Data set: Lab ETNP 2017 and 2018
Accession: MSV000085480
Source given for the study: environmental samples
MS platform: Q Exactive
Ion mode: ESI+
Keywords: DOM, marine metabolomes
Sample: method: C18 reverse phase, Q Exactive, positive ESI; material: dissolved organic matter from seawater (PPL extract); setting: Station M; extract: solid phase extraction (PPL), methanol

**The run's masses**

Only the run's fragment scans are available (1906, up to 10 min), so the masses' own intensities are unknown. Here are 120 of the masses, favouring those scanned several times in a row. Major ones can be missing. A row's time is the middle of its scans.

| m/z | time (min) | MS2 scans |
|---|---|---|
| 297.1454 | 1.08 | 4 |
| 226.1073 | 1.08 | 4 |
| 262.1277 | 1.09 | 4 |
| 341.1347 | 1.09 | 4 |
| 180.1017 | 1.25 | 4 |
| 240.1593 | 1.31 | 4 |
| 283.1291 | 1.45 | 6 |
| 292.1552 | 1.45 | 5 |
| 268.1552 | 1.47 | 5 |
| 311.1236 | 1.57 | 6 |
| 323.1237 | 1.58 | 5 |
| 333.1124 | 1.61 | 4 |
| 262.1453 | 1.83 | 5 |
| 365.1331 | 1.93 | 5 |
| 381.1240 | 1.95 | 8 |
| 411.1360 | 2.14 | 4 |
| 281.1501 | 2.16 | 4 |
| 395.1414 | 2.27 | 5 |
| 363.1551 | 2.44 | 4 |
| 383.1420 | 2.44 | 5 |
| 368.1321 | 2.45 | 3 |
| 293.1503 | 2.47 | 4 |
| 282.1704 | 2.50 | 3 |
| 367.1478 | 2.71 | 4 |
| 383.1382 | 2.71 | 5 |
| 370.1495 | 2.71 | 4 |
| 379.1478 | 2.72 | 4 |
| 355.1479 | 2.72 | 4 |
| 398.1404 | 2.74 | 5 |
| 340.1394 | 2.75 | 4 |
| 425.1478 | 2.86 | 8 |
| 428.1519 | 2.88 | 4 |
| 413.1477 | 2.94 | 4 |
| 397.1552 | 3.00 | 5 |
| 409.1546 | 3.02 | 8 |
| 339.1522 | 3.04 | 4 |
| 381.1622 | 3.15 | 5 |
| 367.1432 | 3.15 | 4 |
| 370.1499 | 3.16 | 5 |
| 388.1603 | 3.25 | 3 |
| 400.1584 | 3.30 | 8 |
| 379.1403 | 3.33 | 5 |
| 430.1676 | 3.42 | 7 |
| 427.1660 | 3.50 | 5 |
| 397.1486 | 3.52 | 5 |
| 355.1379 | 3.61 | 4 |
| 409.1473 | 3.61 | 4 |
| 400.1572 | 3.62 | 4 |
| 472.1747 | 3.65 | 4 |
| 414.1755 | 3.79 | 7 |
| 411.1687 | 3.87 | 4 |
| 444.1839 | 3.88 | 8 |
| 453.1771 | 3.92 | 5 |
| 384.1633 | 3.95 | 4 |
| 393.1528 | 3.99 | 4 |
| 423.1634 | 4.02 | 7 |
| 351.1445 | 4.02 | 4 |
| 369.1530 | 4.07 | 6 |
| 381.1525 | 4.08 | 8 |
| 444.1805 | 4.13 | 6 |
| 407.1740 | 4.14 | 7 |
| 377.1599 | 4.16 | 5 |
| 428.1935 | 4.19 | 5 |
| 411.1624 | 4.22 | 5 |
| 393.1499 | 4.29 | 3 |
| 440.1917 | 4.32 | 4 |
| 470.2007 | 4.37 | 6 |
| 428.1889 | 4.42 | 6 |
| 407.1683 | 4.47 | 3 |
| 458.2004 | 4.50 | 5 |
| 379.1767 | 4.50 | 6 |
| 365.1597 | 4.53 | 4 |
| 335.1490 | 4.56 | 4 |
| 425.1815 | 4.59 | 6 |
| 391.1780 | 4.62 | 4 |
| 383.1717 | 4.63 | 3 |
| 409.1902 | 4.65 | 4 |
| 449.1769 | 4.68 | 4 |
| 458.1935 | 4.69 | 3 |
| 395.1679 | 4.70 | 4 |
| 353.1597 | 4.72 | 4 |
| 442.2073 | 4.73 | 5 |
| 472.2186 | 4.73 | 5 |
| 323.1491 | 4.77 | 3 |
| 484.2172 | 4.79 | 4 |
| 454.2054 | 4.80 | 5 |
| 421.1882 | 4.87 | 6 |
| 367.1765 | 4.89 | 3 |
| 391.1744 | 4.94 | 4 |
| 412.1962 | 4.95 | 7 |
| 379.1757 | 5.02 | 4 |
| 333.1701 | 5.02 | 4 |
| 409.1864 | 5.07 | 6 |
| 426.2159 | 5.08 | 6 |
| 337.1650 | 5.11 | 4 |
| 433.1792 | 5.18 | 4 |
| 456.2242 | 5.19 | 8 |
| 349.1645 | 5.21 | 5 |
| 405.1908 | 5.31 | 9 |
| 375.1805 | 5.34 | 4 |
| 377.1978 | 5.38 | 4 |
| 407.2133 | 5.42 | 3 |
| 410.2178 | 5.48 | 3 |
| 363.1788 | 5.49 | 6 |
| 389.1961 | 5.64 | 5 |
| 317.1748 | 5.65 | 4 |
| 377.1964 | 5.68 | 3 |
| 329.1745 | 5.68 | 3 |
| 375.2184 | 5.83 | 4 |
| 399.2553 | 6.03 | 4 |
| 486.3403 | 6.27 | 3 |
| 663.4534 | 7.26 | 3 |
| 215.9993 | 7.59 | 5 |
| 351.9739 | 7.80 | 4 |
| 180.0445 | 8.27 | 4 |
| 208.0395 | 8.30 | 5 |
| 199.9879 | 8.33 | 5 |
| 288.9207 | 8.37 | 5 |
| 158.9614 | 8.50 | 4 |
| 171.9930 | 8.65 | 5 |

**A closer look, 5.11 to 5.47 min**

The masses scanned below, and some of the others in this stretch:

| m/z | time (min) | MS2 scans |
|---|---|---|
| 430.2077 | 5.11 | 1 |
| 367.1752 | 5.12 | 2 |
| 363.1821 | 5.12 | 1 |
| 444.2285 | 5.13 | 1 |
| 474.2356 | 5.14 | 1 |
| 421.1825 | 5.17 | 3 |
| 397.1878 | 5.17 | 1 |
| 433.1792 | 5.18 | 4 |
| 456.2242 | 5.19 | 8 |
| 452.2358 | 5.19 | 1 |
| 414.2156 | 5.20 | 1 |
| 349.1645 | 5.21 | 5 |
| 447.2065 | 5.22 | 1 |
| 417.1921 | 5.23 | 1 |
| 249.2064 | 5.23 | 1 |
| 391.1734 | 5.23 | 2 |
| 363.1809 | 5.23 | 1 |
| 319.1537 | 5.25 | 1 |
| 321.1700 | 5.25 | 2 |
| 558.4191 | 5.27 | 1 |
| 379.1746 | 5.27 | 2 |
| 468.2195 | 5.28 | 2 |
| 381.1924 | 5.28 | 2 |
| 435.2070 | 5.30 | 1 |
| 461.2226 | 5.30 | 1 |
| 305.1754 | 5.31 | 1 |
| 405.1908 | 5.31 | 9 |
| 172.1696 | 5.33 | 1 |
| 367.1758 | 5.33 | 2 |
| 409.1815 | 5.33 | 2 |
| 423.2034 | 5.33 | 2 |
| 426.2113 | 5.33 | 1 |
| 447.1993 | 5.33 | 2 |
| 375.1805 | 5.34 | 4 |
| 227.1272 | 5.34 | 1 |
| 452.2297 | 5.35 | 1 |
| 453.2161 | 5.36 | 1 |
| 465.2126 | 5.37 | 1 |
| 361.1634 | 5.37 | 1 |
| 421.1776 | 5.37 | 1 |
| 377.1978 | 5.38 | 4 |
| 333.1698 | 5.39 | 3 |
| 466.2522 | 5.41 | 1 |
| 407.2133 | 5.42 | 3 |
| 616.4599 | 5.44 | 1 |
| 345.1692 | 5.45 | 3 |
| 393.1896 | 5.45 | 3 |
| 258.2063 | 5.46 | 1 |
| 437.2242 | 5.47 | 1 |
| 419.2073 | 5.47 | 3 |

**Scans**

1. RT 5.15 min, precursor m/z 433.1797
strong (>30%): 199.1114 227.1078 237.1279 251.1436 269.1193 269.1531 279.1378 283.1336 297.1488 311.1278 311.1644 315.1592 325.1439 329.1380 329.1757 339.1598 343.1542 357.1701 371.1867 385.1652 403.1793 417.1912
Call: Probably not a sample metabolite as such: calcium adduct ion, CaC18H34N2O5Cl+.

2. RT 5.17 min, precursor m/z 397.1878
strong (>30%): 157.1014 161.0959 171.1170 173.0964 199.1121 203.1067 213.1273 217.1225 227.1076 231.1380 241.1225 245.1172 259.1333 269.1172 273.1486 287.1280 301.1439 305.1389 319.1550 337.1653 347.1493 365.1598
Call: Likely formula C20H28O8 ([M+H]+, ion C20H29O8+).

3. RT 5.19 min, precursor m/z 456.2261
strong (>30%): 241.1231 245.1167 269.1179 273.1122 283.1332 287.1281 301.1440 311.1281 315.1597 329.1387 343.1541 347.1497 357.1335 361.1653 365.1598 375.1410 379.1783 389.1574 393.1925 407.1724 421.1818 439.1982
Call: Losses from the precursor: NH3 to 439.1982. Formula: undetermined. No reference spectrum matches.

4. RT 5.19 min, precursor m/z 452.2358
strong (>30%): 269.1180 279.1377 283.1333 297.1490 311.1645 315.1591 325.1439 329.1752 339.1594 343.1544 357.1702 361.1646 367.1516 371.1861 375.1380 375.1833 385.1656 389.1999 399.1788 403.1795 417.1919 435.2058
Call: Formula: undetermined. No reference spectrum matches.

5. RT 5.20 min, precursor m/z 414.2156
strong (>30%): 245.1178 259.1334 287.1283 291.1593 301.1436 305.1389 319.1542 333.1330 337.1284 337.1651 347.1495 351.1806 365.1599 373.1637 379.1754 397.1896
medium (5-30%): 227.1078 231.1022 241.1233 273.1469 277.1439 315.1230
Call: Appears at about the same time as scan 2, and together they fit one molecule, C20H28O8, as [M+H]+ there and [M+NH4]+ here. Going by this scan only: Losses from the precursor: NH3 to 397.1896. Formula: undetermined. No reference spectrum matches.

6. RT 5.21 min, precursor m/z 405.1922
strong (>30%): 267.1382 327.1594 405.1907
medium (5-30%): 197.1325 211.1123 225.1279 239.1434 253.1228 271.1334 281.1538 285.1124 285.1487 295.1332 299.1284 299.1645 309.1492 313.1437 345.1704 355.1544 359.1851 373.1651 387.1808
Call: Losses from the precursor: H2O to 387.1808, CH4O to 373.1651, C2H4O2 to 345.1704, C6H12O6 to 225.1279. Fragment formulas: 387.1808 C22H27O6+, 327.1594 C20H23O4+, 299.1645 C19H23O3+, 267.1382 C18H19O2+. Likely formula C22H28O7 ([M+H]+, ion C22H29O7+).

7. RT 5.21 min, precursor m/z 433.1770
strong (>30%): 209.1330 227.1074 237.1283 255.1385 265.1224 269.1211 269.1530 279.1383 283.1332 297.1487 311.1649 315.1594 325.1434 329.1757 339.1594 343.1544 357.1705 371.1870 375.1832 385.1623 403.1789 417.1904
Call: Probably not a sample metabolite as such: calcium adduct ion, CaC18H34N2O5Cl+.

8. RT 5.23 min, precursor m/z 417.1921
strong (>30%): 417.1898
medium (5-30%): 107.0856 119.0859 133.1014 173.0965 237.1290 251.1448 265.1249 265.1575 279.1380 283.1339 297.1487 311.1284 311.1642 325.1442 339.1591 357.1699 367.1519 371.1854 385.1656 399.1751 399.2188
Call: Losses from the precursor: CH4O to 385.1656, CH2O2 to 371.1854, C2H4O2 to 357.1699, C6H12O6 to 237.1290. Fragment formulas: 357.1699 C21H25O5+, 339.1591 C21H23O4+, 311.1642 C20H23O3+. Best ion formula, uncertain: C23H29O7+.

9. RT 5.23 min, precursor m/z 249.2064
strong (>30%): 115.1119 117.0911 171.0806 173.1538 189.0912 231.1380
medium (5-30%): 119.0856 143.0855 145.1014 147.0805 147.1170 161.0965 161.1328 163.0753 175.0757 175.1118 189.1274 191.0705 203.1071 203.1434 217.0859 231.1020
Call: Best ion formula, uncertain: C13H29O4+. A better scan would help confirm this.

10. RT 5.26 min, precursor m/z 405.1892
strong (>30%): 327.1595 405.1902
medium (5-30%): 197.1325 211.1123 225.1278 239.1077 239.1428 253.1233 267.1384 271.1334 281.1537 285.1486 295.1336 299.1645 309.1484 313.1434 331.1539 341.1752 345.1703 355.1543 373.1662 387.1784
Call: Losses from the precursor: H2O to 387.1784. Likely formula C22H28O7 ([M+H]+, ion C22H29O7+).

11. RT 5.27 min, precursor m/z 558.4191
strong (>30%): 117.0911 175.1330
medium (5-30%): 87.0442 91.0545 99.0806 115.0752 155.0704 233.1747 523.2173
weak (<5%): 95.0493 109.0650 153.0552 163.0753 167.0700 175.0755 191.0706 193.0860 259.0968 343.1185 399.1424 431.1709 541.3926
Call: Fragments: 233.1747 C12H25O4+, 175.1330 C9H19O3+, 117.0911 C6H13O2+, 115.0752 C6H11O2+. Tentatively PPG (9), CC(O)COC(C)COC(C)COC(C)COC(C)COC(C)COC(C)COC(C)COC(C)CO (C27H56O10, [M+NH4]+).
Ranked candidates for C27H56O10 [M+NH4]+:
PPG (9), CC(O)COC(C)COC(C)COC(C)COC(C)COC(C)COC(C)COC(C)COC(C)CO: 62%
none of these: 38%

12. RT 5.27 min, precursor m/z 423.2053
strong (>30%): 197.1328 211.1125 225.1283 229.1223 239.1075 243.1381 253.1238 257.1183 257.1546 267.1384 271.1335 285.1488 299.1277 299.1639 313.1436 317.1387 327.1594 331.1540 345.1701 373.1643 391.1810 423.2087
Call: Probably not a sample metabolite as such: calcium adduct ion, CaC18H38NO5Cl+.

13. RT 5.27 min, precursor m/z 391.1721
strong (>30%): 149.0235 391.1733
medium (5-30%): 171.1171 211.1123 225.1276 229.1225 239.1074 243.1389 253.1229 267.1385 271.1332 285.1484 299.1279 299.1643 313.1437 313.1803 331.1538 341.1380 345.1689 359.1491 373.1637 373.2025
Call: By mass alone: 171.1171 C13H15+. Formula: undetermined. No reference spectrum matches.

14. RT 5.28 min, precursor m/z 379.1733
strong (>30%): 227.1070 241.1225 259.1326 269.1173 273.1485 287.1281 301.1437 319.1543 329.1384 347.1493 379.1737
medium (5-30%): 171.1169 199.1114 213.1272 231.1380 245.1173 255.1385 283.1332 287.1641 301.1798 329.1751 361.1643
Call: Likely formula C20H26O7 ([M+H]+, ion C20H27O7+).

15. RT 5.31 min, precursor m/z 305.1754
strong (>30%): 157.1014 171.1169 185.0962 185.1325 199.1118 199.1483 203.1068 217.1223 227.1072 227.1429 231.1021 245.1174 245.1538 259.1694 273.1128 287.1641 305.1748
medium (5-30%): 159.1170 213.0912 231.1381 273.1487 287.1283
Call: Assigned product ions: 287.1641 C18H23O3+, 245.1174 C15H17O3+. Composition C18H25O4+; not identified further.

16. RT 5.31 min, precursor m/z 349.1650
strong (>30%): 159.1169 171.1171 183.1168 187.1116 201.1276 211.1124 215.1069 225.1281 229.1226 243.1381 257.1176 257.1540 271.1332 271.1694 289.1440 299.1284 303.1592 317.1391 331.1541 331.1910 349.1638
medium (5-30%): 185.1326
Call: Fragment formulas: 289.1440 C17H21O4+, 271.1332 C17H19O3+, 243.1381 C16H19O2+, 229.1226 C15H17O2+. Composition C19H25O6+; not identified further.

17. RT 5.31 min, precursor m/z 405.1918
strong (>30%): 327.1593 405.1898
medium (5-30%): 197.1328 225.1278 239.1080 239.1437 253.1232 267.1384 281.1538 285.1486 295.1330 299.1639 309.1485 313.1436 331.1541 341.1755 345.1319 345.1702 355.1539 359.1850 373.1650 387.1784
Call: Composition C22H29O7+; not identified further.

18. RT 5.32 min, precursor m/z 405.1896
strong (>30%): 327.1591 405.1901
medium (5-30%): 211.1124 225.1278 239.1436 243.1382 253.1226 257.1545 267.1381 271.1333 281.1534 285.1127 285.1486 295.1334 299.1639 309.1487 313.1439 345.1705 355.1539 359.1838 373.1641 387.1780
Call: Assigned product ions: 327.1591 C20H23O4+, 267.1381 C18H19O2+. Composition C22H29O7+; not identified further.

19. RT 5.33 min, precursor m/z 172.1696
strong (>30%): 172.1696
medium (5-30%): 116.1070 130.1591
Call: Losses from the precursor: C2H2O to 130.1591, C4H8 to 116.1070. Likely formula C10H21NO ([M+H]+, ion C10H22NO+).
Ranked candidates for C10H21NO [M+H]+:
N,N-Dibutylacetamide, CCCCN(CCCC)C(C)=O: 39%
none of these: 61%

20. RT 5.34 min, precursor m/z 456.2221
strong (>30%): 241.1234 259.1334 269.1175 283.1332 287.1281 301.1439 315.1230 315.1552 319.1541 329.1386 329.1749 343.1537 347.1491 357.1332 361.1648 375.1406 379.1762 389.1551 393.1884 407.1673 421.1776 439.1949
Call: Losses from the precursor: NH3 to 439.1949. Fragment formulas: 361.1648 C20H25O6+, 347.1491 C19H23O6+, 329.1386 C19H21O5+. Likely formula C22H30O9 ([M+NH4]+, ion C22H34NO9+).

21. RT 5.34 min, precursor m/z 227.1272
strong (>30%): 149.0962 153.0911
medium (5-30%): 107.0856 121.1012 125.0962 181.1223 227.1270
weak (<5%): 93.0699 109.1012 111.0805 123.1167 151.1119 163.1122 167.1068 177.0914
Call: Likely formula C12H18O4 ([M+H]+, ion C12H19O4+).

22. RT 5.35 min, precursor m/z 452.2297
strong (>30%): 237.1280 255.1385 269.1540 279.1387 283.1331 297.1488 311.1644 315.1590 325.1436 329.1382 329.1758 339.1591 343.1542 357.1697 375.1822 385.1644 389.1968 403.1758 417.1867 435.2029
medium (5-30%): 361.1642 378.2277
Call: Peaks explained: 435.2029 C23H31O8+, 403.1758 C22H27O7+, 385.1644 C22H25O6+, 357.1697 C21H25O5+, 343.1542 C20H23O5+, 325.1436 C20H21O4+. Composition C23H34NO8+; not identified further. Likely class: Prenol lipids.

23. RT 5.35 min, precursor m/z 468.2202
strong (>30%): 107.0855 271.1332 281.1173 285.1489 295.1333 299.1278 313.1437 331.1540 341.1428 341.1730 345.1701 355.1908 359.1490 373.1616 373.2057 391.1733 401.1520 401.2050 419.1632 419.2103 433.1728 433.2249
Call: Fragments: 359.1490 C20H23O6+, 355.1908 C22H27O4+, 331.1540 C19H23O5+, 271.1332 C17H19O3+. Composition C23H34NO9+; not identified further.

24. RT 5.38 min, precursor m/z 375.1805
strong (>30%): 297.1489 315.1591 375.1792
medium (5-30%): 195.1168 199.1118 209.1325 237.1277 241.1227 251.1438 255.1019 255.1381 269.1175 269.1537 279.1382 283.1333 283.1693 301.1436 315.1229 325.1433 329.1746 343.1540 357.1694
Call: Composition C21H27O6+; not identified further.

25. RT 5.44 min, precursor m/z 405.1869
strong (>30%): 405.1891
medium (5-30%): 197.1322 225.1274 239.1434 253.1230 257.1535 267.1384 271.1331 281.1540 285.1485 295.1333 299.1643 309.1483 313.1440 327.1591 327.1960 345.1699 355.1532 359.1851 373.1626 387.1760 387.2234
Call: Losses from the precursor: H2O to 387.1760. Best ion formula, uncertain: C20H30NaO7+. A better scan would help confirm this.

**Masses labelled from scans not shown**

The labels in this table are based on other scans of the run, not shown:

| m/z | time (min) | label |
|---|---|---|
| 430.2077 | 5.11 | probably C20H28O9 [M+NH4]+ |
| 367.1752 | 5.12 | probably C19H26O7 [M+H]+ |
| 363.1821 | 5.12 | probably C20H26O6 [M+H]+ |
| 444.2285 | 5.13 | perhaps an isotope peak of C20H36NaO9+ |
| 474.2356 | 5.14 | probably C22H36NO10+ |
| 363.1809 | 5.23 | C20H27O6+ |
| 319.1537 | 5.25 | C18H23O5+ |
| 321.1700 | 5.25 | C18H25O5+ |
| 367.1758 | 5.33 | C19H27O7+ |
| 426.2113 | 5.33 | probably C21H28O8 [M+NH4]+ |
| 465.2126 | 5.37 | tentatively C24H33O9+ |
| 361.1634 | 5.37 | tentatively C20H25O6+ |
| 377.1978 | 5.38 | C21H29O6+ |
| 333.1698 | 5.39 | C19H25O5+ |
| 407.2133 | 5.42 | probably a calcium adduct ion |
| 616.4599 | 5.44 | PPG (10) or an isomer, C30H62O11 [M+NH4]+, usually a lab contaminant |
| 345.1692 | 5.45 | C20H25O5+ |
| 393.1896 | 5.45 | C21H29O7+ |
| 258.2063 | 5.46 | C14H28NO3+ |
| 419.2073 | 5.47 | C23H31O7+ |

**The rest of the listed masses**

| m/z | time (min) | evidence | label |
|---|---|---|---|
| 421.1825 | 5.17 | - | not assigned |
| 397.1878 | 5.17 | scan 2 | probably C20H28O8 [M+H]+ |
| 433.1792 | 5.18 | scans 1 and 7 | probably a calcium adduct ion |
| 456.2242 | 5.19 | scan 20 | probably C22H30O9 [M+NH4]+ |
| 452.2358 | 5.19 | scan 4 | not assigned |
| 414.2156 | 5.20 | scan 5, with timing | probably [M+NH4]+ of the molecule that gives 397.1878 (C20H28O8) |
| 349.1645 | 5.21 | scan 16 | C19H25O6+ |
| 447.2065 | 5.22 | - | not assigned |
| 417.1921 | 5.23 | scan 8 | tentatively C23H29O7+ |
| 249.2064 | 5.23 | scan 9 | tentatively C13H29O4+ |
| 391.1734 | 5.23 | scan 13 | not assigned |
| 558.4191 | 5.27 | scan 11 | tentatively PPG (9), C27H56O10 [M+NH4]+, usually a lab contaminant |
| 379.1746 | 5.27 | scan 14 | probably C20H26O7 [M+H]+ |
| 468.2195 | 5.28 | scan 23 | probably C23H34NO9+ |
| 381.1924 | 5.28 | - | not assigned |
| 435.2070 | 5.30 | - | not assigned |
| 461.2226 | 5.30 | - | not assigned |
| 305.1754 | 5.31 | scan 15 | C18H25O4+ |
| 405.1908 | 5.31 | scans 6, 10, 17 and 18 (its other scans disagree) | probably C22H28O7 [M+H]+ |
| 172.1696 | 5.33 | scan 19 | probably C10H21NO [M+H]+ |
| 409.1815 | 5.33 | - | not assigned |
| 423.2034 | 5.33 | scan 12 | probably a calcium adduct ion |
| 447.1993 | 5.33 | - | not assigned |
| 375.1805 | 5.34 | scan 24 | C21H27O6+ |
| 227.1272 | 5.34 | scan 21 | probably C12H18O4 [M+H]+ |
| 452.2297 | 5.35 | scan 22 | C23H34NO8+ |
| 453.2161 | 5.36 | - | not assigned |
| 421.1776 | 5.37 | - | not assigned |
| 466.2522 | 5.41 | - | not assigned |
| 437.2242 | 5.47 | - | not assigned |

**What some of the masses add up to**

- At 5.17 min, 2 masses probably come from one molecule, C20H28O8: 397.1878 [M+H]+ and 414.2156 [M+NH4]+.